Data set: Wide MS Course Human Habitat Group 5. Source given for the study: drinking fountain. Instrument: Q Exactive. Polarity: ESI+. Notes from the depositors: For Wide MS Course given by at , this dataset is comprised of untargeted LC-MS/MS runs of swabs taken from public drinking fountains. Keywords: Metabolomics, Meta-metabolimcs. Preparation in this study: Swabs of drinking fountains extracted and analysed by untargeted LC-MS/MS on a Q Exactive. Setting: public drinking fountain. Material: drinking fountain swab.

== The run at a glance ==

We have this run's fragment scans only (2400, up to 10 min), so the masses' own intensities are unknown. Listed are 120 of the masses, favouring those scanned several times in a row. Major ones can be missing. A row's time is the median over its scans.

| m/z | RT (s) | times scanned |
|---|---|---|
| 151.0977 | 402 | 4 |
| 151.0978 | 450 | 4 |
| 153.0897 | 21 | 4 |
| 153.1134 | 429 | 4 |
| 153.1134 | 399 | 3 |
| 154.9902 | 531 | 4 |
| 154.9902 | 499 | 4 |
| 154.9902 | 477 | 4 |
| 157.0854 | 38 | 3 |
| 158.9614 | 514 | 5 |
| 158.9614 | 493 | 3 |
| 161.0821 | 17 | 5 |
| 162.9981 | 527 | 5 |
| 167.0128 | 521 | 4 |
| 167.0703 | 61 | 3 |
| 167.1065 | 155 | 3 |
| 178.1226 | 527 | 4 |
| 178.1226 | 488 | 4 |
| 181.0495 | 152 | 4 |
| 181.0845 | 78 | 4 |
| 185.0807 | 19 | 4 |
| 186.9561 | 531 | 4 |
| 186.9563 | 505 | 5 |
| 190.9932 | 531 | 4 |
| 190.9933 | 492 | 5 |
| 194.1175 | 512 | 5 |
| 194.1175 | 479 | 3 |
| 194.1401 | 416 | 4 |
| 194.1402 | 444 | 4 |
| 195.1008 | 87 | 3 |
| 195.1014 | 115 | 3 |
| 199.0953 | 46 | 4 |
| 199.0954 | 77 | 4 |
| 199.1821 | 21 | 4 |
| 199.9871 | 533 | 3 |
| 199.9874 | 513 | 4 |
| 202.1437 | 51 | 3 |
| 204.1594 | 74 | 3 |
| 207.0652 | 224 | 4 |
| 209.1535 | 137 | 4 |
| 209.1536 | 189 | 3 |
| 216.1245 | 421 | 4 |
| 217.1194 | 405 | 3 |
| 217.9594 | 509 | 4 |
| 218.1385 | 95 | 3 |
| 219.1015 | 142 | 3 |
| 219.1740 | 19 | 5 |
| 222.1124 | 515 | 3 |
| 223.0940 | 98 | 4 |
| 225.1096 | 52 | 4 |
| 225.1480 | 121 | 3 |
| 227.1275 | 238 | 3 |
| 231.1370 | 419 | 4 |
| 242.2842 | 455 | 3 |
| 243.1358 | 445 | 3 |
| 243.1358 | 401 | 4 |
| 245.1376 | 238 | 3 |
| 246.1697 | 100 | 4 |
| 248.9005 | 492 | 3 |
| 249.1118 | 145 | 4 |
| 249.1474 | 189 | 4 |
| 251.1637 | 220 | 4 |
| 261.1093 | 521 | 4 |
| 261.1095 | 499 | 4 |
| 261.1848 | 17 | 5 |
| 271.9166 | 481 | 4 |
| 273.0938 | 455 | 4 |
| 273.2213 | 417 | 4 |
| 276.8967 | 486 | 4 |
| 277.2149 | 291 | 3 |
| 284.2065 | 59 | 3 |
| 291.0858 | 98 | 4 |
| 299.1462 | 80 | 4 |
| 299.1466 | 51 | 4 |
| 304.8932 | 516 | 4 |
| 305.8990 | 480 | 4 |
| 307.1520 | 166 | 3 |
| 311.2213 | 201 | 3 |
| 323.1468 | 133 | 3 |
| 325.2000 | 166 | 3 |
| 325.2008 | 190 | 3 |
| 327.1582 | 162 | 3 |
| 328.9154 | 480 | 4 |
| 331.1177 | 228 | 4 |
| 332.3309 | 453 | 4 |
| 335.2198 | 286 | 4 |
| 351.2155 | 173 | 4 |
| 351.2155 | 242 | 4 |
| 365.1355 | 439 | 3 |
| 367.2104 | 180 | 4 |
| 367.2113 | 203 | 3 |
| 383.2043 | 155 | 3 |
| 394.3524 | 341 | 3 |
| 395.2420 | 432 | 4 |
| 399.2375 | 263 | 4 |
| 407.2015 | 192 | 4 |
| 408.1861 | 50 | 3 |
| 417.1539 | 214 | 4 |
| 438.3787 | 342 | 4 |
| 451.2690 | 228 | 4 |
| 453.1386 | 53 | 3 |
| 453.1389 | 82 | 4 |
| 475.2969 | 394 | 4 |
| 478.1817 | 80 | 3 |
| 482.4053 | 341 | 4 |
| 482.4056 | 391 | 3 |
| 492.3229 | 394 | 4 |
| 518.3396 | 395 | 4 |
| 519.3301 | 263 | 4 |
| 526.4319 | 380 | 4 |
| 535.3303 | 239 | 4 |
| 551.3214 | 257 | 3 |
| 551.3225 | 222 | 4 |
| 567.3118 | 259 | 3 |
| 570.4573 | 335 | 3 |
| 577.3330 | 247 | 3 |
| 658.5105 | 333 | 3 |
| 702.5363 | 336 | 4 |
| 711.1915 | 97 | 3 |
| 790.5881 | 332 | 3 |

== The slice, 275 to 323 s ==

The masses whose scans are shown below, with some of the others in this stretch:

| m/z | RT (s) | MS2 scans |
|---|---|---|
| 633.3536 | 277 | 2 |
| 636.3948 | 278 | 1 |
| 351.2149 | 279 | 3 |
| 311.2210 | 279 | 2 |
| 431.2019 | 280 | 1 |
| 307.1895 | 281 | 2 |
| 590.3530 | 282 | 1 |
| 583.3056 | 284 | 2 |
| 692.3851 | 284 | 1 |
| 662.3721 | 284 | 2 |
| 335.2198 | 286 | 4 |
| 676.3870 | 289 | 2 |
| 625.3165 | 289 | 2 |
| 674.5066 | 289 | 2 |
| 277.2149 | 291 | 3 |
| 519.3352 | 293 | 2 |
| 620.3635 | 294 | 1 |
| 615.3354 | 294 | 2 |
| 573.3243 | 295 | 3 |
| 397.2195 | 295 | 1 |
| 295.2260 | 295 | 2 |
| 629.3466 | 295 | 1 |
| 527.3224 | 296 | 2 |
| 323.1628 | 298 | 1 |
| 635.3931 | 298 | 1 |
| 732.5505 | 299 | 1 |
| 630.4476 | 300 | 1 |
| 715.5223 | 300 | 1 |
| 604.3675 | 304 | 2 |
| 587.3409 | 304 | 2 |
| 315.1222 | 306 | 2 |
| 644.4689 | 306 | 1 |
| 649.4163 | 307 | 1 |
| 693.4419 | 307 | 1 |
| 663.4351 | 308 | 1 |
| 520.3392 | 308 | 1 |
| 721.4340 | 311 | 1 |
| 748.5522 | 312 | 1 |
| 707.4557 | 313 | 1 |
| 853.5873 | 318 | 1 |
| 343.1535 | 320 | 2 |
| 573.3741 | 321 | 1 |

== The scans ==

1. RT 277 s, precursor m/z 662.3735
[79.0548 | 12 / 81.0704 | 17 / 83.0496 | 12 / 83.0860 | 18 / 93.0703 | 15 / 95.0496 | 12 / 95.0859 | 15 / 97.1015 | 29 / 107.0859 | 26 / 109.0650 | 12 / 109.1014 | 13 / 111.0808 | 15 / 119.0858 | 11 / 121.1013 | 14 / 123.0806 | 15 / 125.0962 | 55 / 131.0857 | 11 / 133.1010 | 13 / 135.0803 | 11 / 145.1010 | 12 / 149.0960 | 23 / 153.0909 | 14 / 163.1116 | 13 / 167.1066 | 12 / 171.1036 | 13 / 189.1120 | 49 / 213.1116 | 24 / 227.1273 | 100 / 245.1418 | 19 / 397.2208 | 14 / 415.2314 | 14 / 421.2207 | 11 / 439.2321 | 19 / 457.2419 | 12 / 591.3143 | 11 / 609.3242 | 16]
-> Ion formula probably C32H56NO13+. Another ion of the same compound would help confirm this.
Assigned peaks: 591.3143: C32H47O10+ | 457.2419: C23H37O9+ | 439.2321: C23H35O8+ | 415.2314: C21H35O8+ | 397.2208: C21H33O7+ | 245.1418: C15H19NO2+• | 227.1273: C12H19O4+ | 213.1116: C11H17O4+ | 189.1120: C9H17O4+ | 171.1036: C12H13N+• | 167.1066: C10H15O2+ | 163.1116: C11H15O+ | 153.0909: C9H13O2+ | 145.1010: C11H13+ | 133.1010: C10H13+ | 131.0857: C10H11+ | 119.0858: C9H11+ | 111.0808: C7H11O+ | 109.1014: C8H13+ | 109.0650: C7H9O+ | 107.0859: C8H11+ | 97.1015: C7H13+ | 95.0859: C7H11+ | 95.0496: C6H7O+ | 93.0703: C7H9+ | 83.0860: C6H11+ | 83.0496: C5H7O+ | 81.0704: C6H9+ | 79.0548: C6H7+

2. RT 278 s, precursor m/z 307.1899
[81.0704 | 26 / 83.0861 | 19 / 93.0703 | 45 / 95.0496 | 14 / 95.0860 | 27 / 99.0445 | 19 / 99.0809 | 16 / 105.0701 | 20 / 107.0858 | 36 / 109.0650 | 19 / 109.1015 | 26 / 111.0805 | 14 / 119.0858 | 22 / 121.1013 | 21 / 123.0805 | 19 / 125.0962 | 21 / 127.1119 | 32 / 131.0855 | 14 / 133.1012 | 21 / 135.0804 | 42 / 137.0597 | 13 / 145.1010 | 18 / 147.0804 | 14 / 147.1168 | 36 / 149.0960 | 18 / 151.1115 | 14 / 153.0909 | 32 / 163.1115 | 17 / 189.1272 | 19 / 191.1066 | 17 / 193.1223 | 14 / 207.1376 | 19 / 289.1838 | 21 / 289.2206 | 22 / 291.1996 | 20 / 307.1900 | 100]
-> Ion formula C18H27O4+; adduct and structure open. This scan alone may not settle the call.
Assigned peaks: 307.1900: C18H27O4+ (precursor) | 207.1376: C13H19O2+ | 193.1223: C12H17O2+ | 191.1066: C12H15O2+ | 189.1272: C13H17O+ | 163.1115: C11H15O+ | 153.0909: C9H13O2+ | 151.1115: C10H15O+ | 147.1168: C11H15+ | 147.0804: C10H11O+ | 145.1010: C11H13+ | 137.0597: C8H9O2+ | 133.1012: C10H13+ | 131.0855: C10H11+ | 127.1119: C8H15O+ | 119.0858: C9H11+ | 111.0805: C7H11O+ | 109.1015: C8H13+ | 109.0650: C7H9O+ | 107.0858: C8H11+ | 105.0701: C8H9+ | 99.0809: C6H11O+ | 99.0445: C5H7O2+ | 95.0860: C7H11+ | 95.0496: C6H7O+ | 93.0703: C7H9+ | 83.0861: C6H11+ | 81.0704: C6H9+

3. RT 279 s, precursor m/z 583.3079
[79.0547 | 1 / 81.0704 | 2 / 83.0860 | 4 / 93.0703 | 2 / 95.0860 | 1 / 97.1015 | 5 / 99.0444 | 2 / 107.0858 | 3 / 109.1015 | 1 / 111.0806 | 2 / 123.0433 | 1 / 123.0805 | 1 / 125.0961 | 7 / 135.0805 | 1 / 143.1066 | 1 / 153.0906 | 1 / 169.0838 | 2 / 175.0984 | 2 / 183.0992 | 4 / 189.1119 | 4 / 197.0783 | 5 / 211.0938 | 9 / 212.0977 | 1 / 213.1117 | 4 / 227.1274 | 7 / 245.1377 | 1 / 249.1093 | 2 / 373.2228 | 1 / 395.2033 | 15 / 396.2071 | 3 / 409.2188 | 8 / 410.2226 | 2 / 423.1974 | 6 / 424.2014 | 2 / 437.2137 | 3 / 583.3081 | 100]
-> Ion formula probably C28H48NaO11+.
Assigned peaks: 583.3081: C28H48NaO11+ (precursor) | 437.2137: C21H34NaO8+ | 423.1974: C20H32NaO8+ | 409.2188: C20H34NaO7+ | 395.2033: C19H32NaO7+ | 373.2228: C19H33O7+ | 249.1093: C12H18NaO4+ | 245.1377: C12H21O5+ | 227.1274: C12H19O4+ | 213.1117: C11H17O4+ | 211.0938: C9H16NaO4+ | 197.0783: C8H14NaO4+ | 189.1119: C9H17O4+ | 183.0992: C8H16NaO3+ | 169.0838: C7H14NaO3+ | 153.0906: C9H13O2+ | 143.1066: C8H15O2+ | 123.0433: C7H7O2+ | 111.0806: C7H11O+ | 109.1015: C8H13+ | 107.0858: C8H11+ | 99.0444: C5H7O2+ | 97.1015: C7H13+ | 95.0860: C7H11+ | 93.0703: C7H9+ | 83.0860: C6H11+ | 81.0704: C6H9+ | 79.0547: C6H7+

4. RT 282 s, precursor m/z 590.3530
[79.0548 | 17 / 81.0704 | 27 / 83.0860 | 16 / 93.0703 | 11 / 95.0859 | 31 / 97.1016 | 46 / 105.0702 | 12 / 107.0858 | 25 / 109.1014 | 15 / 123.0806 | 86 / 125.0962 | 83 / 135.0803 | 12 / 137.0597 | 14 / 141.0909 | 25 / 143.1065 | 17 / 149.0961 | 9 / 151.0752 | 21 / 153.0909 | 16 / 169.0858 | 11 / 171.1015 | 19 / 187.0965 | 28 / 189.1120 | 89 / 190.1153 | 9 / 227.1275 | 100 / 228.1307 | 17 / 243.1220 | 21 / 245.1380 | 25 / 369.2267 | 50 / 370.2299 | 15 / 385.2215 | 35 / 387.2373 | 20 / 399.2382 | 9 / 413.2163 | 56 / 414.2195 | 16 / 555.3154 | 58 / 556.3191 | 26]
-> Ion formula probably C29H52NO11+.
Assigned peaks: 555.3154: C29H47O10+ loss of H2O + NH3 | 413.2163: C21H33O8+ | 399.2382: C21H35O7+ | 387.2373: C20H35O7+ | 385.2215: C20H33O7+ | 369.2267: C20H33O6+ | 245.1380: C12H21O5+ | 243.1220: C12H19O5+ | 227.1275: C12H19O4+ | 189.1120: C9H17O4+ | 187.0965: C9H15O4+ | 171.1015: C9H15O3+ | 169.0858: C9H13O3+ | 153.0909: C9H13O2+ | 151.0752: C9H11O2+ | 143.1065: C8H15O2+ | 141.0909: C8H13O2+ | 137.0597: C8H9O2+ | 109.1014: C8H13+ | 107.0858: C8H11+ | 105.0702: C8H9+ | 97.1016: C7H13+ | 95.0859: C7H11+ | 93.0703: C7H9+ | 83.0860: C6H11+ | 81.0704: C6H9+ | 79.0548: C6H7+

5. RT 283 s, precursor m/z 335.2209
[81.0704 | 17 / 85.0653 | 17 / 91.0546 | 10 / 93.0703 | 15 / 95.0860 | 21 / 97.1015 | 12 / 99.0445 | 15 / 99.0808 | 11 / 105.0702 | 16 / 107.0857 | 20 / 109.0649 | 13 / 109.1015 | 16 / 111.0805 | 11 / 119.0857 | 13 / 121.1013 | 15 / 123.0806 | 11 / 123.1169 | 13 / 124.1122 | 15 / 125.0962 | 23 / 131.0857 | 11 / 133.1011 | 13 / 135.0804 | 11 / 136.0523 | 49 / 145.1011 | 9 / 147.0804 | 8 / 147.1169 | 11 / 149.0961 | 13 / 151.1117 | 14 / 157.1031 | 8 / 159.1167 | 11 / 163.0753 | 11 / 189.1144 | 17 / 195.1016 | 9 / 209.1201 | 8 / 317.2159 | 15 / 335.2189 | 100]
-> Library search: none. Formula: undetermined. Small ions: 159.1167 C12H15+, 151.1117 C10H15O+, 147.1169 C11H15+, 145.1011 C11H13+, 133.1011 C10H13+, 131.0857 C10H11+, 124.1122 C8H14N+, 123.1169 C9H15+, 119.0857 C9H11+, 111.0805 C7H11O+, 109.1015 C8H13+, 109.0649 C7H9O+, 107.0857 C8H11+, 105.0702 C8H9+, 99.0808 C6H11O+, 99.0445 C5H7O2+, 97.1015 C7H13+, 95.0860 C7H11+, 93.0703 C7H9+, 91.0546 C7H7+, 85.0653 C5H9O+, 81.0704 C6H9+. Possible markers: 91.0546 (benzyl or tropylium).

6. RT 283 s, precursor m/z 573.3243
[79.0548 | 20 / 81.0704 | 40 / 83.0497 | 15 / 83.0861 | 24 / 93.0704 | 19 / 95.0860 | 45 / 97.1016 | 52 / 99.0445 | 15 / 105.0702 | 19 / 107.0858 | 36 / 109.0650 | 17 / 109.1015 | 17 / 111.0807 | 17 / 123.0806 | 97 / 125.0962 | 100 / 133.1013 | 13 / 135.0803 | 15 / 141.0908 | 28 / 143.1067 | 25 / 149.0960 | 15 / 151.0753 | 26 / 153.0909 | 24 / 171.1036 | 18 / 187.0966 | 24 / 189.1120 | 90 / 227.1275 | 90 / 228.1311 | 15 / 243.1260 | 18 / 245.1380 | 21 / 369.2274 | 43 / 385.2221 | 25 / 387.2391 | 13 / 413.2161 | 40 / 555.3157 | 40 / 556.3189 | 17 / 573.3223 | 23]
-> Ion formula probably C25H45N6O9+. This spectrum alone may not be enough to confirm it.
Assigned peaks: 573.3223: C25H45N6O9+ (precursor) | 555.3157: C25H43N6O8+ loss of H2O | 387.2391: C20H35O7+ | 385.2221: C20H33O7+ | 369.2274: C20H33O6+ | 245.1380: C12H21O5+ | 243.1260: C15H17NO2+• | 227.1275: C12H19O4+ | 189.1120: C9H17O4+ | 187.0966: C9H15O4+ | 171.1036: C12H13N+• | 153.0909: C9H13O2+ | 151.0753: C9H11O2+ | 143.1067: C8H15O2+ | 141.0908: C8H13O2+ | 133.1013: C10H13+ | 111.0807: C7H11O+ | 109.1015: C8H13+ | 109.0650: C7H9O+ | 107.0858: C8H11+ | 105.0702: C8H9+ | 99.0445: C5H7O2+ | 97.1016: C7H13+ | 95.0860: C7H11+ | 93.0704: C7H9+ | 83.0861: C6H11+ | 83.0497: C5H7O+ | 81.0704: C6H9+ | 79.0548: C6H7+

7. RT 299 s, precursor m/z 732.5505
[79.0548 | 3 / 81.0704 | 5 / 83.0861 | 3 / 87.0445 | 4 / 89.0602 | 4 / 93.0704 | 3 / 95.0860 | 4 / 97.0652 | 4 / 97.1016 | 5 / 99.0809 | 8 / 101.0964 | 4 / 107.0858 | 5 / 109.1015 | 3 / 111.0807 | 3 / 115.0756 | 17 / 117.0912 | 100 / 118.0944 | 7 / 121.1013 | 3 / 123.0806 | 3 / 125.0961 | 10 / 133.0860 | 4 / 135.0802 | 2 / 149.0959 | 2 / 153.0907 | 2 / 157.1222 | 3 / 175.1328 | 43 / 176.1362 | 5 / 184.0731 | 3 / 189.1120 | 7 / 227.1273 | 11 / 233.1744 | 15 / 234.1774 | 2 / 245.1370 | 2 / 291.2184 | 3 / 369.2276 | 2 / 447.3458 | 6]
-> [M+NH4]+ of C36H74O13; best candidate, uncertain: PPG (12), CC(O)COC(C)COC(C)COC(C)COC(C)COC(C)COC(C)COC(C)COC(C)COC(C)COC(C)COC(C)CO.
Assigned peaks: 233.1744: C12H25O4+ | 227.1273: C12H19O4+ | 189.1120: C9H17O4+ | 175.1328: C9H19O3+ | 117.0912: C6H13O2+ | 115.0756: C6H11O2+ | 107.0858: C8H11+ | 101.0964: C6H13O+ | 99.0809: C6H11O+ | 97.1016: C7H13+ | 97.0652: C6H9O+ | 95.0860: C7H11+ | 89.0602: C4H9O2+ | 81.0704: C6H9+
Candidates for C36H74O13 [M+NH4]+, with the chance of each: 0.69 PPG (12), CC(O)COC(C)COC(C)COC(C)COC(C)COC(C)COC(C)COC(C)COC(C)COC(C)COC(C)COC(C)CO | 0.05 OCCCOCCCOCCCOCCCOCCCOCCCOCCCOCCCOCCCOCCCOCCCOCCCO | 0.26 other

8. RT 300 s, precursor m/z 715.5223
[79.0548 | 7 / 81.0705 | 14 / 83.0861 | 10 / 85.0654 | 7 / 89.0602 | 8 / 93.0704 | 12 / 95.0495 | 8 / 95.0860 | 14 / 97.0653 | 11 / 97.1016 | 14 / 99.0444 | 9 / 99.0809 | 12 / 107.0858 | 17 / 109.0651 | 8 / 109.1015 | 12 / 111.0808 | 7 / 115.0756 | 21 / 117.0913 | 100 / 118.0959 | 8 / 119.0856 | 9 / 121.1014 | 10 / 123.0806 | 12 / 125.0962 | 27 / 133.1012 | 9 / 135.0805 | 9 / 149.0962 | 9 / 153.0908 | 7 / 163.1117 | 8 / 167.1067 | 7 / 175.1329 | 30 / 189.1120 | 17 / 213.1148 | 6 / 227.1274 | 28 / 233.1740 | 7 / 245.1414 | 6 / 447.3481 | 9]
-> Appears at about the same time as scan 7, and the two masses fit one molecule, C36H74O13, as [M+NH4]+ there and [M+H]+ here. [M+H]+ of C36H74O13; best candidate, uncertain: PPG (12), CC(O)COC(C)COC(C)COC(C)COC(C)COC(C)COC(C)COC(C)COC(C)COC(C)COC(C)COC(C)CO. Class: Organooxygen compounds. This scan alone may not settle the call.
Assigned peaks: 233.1740: C12H25O4+ | 227.1274: C12H19O4+ | 189.1120: C9H17O4+ | 175.1329: C9H19O3+ | 167.1067: C10H15O2+ | 163.1117: C11H15O+ | 153.0908: C9H13O2+ | 133.1012: C10H13+ | 119.0856: C9H11+ | 117.0913: C6H13O2+ | 115.0756: C6H11O2+ | 111.0808: C7H11O+ | 109.1015: C8H13+ | 109.0651: C7H9O+ | 107.0858: C8H11+ | 99.0809: C6H11O+ | 99.0444: C5H7O2+ | 97.1016: C7H13+ | 97.0653: C6H9O+ | 95.0860: C7H11+ | 95.0495: C6H7O+ | 93.0704: C7H9+ | 89.0602: C4H9O2+ | 85.0654: C5H9O+ | 83.0861: C6H11+ | 81.0705: C6H9+ | 79.0548: C6H7+
Candidates for C36H74O13 [M+H]+, with the chance of each: 0.57 PPG (12), CC(O)COC(C)COC(C)COC(C)COC(C)COC(C)COC(C)COC(C)COC(C)COC(C)COC(C)COC(C)CO | 0.43 other

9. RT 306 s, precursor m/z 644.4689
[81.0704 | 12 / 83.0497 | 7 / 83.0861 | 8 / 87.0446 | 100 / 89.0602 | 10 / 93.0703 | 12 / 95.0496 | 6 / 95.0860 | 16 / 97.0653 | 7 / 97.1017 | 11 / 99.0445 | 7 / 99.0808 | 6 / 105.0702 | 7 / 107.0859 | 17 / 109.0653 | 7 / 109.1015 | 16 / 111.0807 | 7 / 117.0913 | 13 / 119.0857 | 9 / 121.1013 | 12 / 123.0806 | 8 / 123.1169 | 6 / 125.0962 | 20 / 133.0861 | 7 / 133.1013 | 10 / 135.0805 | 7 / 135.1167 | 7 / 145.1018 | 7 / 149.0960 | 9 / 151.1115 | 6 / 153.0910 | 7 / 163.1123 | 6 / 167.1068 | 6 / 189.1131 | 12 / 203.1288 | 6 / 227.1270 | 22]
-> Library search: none. Ranked ion formulas (unconfirmed): C42H62NO4+, score 0.11. Small ions: 163.1123 C11H15O+, 145.1018 C11H13+, 135.1167 C10H15+, 133.1013 C10H13+, 133.0861 C6H13O3+, 123.1169 C9H15+, 119.0857 C9H11+, 117.0913 C6H13O2+, 111.0807 C7H11O+, 109.1015 C8H13+, 109.0653 C7H9O+, 107.0859 C8H11+, 105.0702 C8H9+, 99.0808 C6H11O+, 99.0445 C5H7O2+, 97.1017 C7H13+, 97.0653 C6H9O+, 95.0860 C7H11+, 95.0496 C6H7O+, 93.0703 C7H9+, 89.0602 C4H9O2+, 87.0446 C4H7O2+, 83.0861 C6H11+, 83.0497 C5H7O+, 81.0704 C6H9+.

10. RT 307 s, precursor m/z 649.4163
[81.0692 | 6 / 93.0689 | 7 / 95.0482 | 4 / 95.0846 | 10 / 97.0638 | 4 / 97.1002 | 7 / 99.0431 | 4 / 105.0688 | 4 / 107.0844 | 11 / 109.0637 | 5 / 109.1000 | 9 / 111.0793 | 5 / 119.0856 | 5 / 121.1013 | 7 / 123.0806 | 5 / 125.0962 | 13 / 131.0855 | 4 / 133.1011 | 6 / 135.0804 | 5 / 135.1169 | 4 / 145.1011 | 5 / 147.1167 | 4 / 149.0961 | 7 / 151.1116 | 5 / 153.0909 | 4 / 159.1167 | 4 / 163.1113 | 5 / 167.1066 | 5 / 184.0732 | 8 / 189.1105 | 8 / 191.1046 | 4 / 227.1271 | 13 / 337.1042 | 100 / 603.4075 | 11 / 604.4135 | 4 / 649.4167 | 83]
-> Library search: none. Ranked ion formulas (unconfirmed): C34H57N4O8+, score 0.09. Small ions: 133.1011 C10H13+.

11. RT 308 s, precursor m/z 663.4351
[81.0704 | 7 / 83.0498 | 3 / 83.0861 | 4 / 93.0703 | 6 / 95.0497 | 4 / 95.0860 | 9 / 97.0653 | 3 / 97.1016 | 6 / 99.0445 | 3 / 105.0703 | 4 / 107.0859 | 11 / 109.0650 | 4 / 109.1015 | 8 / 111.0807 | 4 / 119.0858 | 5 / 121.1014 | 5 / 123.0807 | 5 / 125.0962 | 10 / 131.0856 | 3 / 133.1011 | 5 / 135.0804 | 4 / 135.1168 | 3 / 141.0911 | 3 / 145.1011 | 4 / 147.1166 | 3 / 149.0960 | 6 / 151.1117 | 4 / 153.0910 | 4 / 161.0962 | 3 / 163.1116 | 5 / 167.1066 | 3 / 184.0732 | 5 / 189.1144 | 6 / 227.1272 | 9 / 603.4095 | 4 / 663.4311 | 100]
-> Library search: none. Formula: undetermined. Small ions: 151.1117 C10H15O+, 147.1166 C11H15+, 145.1011 C11H13+, 141.0911 C8H13O2+, 135.1168 C10H15+, 133.1011 C10H13+, 131.0856 C10H11+, 119.0858 C9H11+, 111.0807 C7H11O+, 109.1015 C8H13+, 109.0650 C7H9O+, 107.0859 C8H11+, 105.0703 C8H9+, 99.0445 C5H7O2+, 97.1016 C7H13+, 97.0653 C6H9O+, 95.0860 C7H11+, 95.0497 C6H7O+, 93.0703 C7H9+, 83.0861 C6H11+, 83.0498 C5H7O+, 81.0704 C6H9+.

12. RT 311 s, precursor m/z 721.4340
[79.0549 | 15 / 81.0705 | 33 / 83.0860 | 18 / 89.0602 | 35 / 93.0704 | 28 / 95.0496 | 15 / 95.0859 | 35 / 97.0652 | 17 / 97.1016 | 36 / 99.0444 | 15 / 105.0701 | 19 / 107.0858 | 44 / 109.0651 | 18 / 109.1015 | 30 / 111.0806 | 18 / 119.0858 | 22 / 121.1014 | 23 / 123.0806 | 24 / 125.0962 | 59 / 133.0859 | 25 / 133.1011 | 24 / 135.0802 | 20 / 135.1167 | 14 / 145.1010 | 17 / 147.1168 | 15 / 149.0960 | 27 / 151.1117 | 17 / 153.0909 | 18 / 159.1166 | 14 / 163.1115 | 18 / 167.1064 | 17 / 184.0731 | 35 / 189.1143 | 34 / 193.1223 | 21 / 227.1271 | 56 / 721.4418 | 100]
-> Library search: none. Ranked ion formulas (unconfirmed): C36H65O14+, score 0.11. Small ions: 159.1166 C12H15+, 151.1117 C10H15O+, 147.1168 C11H15+, 145.1010 C11H13+, 135.1167 C10H15+, 133.1011 C10H13+, 133.0859 C6H13O3+, 119.0858 C9H11+, 111.0806 C7H11O+, 109.1015 C8H13+, 109.0651 C7H9O+, 107.0858 C8H11+, 105.0701 C8H9+, 99.0444 C5H7O2+, 97.1016 C7H13+, 97.0652 C6H9O+, 95.0859 C7H11+, 95.0496 C6H7O+, 93.0704 C7H9+, 89.0602 C4H9O2+, 83.0860 C6H11+, 81.0705 C6H9+, 79.0549 C6H7+. Possible markers: 133.0859 (polyethylene glycol unit), 89.0602 (polyethylene glycol unit).

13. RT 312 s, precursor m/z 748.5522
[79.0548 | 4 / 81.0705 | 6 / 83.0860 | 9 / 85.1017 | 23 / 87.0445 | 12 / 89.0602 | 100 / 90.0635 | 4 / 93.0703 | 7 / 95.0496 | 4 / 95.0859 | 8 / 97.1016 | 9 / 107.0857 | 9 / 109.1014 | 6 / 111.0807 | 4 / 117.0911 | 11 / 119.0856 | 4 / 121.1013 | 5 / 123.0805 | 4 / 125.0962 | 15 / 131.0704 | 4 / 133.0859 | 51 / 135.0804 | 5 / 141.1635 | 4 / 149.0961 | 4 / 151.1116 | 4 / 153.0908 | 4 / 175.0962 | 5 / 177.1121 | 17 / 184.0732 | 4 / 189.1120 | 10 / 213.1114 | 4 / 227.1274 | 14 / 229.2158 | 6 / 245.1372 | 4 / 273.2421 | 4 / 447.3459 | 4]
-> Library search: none. Formula: undetermined. Small ions: 133.0859 C6H13O3+, 117.0911 C6H13O2+, 109.1014 C8H13+, 107.0857 C8H11+, 97.1016 C7H13+, 95.0859 C7H11+, 93.0703 C7H9+, 89.0602 C4H9O2+, 87.0445 C4H7O2+, 85.1017 C6H13+, 83.0860 C6H11+, 81.0705 C6H9+. Possible markers: 133.0859 (polyethylene glycol unit), 89.0602 (polyethylene glycol unit).

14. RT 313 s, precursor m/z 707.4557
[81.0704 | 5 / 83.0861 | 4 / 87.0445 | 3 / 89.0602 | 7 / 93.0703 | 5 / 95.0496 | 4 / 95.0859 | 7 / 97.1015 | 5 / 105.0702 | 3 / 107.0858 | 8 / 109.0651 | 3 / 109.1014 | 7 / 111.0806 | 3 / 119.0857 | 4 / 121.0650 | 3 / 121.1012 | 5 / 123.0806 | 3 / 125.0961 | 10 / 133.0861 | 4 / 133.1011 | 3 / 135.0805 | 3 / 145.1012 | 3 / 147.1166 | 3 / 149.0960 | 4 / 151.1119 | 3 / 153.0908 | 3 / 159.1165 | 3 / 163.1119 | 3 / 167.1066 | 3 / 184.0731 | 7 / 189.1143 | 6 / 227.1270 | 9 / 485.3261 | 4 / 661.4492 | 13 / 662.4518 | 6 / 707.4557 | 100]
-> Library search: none. Formula: undetermined. Losses from the precursor: CH2O2 to 661.4492. Small ions: 163.1119 C11H15O+, 159.1165 C12H15+, 151.1119 C10H15O+, 147.1166 C11H15+, 145.1012 C11H13+, 133.1011 C10H13+, 133.0861 C6H13O3+, 121.0650 C8H9O+, 119.0857 C9H11+, 111.0806 C7H11O+, 109.1014 C8H13+, 109.0651 C7H9O+, 107.0858 C8H11+, 105.0702 C8H9+, 97.1015 C7H13+, 95.0859 C7H11+, 95.0496 C6H7O+, 93.0703 C7H9+, 89.0602 C4H9O2+, 87.0445 C4H7O2+, 83.0861 C6H11+, 81.0704 C6H9+. Possible markers: 133.0861 (polyethylene glycol unit), 89.0602 (polyethylene glycol unit).

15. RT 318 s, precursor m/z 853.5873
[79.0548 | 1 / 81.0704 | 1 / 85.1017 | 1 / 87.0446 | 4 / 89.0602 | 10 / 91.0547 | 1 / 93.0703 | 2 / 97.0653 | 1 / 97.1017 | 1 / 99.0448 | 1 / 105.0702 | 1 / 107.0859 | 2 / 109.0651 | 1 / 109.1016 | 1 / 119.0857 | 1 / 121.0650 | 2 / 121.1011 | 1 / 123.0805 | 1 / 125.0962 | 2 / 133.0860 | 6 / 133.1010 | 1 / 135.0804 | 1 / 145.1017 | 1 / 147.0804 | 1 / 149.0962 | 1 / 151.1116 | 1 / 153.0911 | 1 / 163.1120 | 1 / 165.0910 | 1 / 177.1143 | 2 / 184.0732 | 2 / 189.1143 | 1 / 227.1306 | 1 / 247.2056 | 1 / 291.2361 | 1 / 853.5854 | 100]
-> Ion formula probably C42H86NaO15+. Another ion of the same compound would help confirm this.
Assigned peaks: 853.5854: C42H86NaO15+ (precursor) | 247.2056: C17H27O+ | 165.0910: C10H13O2+ | 163.1120: C11H15O+ | 153.0911: C9H13O2+ | 151.1116: C10H15O+ | 147.0804: C10H11O+ | 145.1017: C11H13+ | 133.1010: C10H13+ | 133.0860: C6H13O3+ | 121.0650: C8H9O+ | 119.0857: C9H11+ | 109.1016: C8H13+ | 109.0651: C7H9O+ | 107.0859: C8H11+ | 105.0702: C8H9+ | 99.0448: C5H7O2+ | 97.1017: C7H13+ | 97.0653: C6H9O+ | 93.0703: C7H9+ | 91.0547: C7H7+ | 89.0602: C4H9O2+ | 87.0446: C4H7O2+ | 85.1017: C6H13+ | 81.0704: C6H9+ | 79.0548: C6H7+

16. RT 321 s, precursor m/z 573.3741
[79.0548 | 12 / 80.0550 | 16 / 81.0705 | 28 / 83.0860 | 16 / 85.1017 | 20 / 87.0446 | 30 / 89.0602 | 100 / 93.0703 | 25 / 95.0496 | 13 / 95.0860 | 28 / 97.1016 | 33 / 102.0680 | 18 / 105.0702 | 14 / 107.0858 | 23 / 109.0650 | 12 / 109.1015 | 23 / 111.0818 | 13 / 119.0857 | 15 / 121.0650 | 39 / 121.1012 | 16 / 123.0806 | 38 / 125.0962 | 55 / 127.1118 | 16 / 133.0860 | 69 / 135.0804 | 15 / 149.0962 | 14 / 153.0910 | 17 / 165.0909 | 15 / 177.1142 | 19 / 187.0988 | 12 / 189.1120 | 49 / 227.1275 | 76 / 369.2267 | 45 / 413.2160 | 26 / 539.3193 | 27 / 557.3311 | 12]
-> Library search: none. Ranked ion formulas (unconfirmed): C29H53N2O9+, score 0.33. Small ions: 133.0860 C6H13O3+, 127.1118 C8H15O+, 121.0650 C8H9O+, 119.0857 C9H11+, 109.1015 C8H13+, 109.0650 C7H9O+, 107.0858 C8H11+, 105.0702 C8H9+, 97.1016 C7H13+, 95.0860 C7H11+, 95.0496 C6H7O+, 93.0703 C7H9+, 89.0602 C4H9O2+, 87.0446 C4H7O2+, 85.1017 C6H13+, 83.0860 C6H11+, 81.0705 C6H9+, 79.0548 C6H7+. Possible markers: 133.0860 (polyethylene glycol unit), 89.0602 (polyethylene glycol unit).

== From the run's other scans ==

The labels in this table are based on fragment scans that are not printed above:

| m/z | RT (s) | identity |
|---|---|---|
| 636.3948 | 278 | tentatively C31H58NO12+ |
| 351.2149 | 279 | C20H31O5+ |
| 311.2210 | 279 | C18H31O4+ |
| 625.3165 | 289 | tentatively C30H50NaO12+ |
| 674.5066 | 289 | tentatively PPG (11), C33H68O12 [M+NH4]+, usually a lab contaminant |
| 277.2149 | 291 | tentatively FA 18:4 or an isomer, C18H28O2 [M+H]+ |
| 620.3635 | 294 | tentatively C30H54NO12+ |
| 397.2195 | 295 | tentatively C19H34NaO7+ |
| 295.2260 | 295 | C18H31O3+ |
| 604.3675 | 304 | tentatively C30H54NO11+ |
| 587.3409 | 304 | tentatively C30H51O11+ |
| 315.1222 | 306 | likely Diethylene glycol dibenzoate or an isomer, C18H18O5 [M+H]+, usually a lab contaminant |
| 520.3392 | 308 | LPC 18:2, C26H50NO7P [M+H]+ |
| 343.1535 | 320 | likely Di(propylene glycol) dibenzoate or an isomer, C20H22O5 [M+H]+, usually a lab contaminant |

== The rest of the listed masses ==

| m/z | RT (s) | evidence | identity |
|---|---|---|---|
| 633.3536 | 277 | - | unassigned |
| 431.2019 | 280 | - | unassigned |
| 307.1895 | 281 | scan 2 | probably C18H27O4+ |
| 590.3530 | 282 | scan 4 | tentatively C29H52NO11+ |
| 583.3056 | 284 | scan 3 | tentatively C28H48NaO11+ |
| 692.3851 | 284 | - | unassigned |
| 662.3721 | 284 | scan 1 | tentatively C32H56NO13+ |
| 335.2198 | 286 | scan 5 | unassigned |
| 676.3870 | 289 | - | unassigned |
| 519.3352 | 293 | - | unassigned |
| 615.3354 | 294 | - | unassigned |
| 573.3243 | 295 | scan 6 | tentatively C25H45N6O9+ |
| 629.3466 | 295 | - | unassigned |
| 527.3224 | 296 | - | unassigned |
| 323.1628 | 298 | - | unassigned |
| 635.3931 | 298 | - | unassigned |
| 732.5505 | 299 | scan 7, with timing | probably [M+NH4]+ of the molecule that gives 715.5223 (tentatively PPG (12)), usually a lab contaminant |
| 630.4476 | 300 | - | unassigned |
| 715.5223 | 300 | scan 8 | tentatively PPG (12), C36H74O13 [M+H]+, usually a lab contaminant |
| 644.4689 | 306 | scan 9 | unassigned |
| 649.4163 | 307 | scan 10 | unassigned |
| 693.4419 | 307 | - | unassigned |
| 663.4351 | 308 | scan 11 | unassigned |
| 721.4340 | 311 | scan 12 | unassigned |
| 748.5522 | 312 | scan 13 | unassigned |
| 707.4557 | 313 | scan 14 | unassigned |
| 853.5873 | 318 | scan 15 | tentatively C42H86NaO15+ |
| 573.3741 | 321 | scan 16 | unassigned |

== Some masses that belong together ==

- At 300 s, 2 masses probably come from one molecule, tentatively PPG (12) (C36H74O13), usually a lab contaminant: 715.5223 [M+H]+ and 732.5505 [M+NH4]+.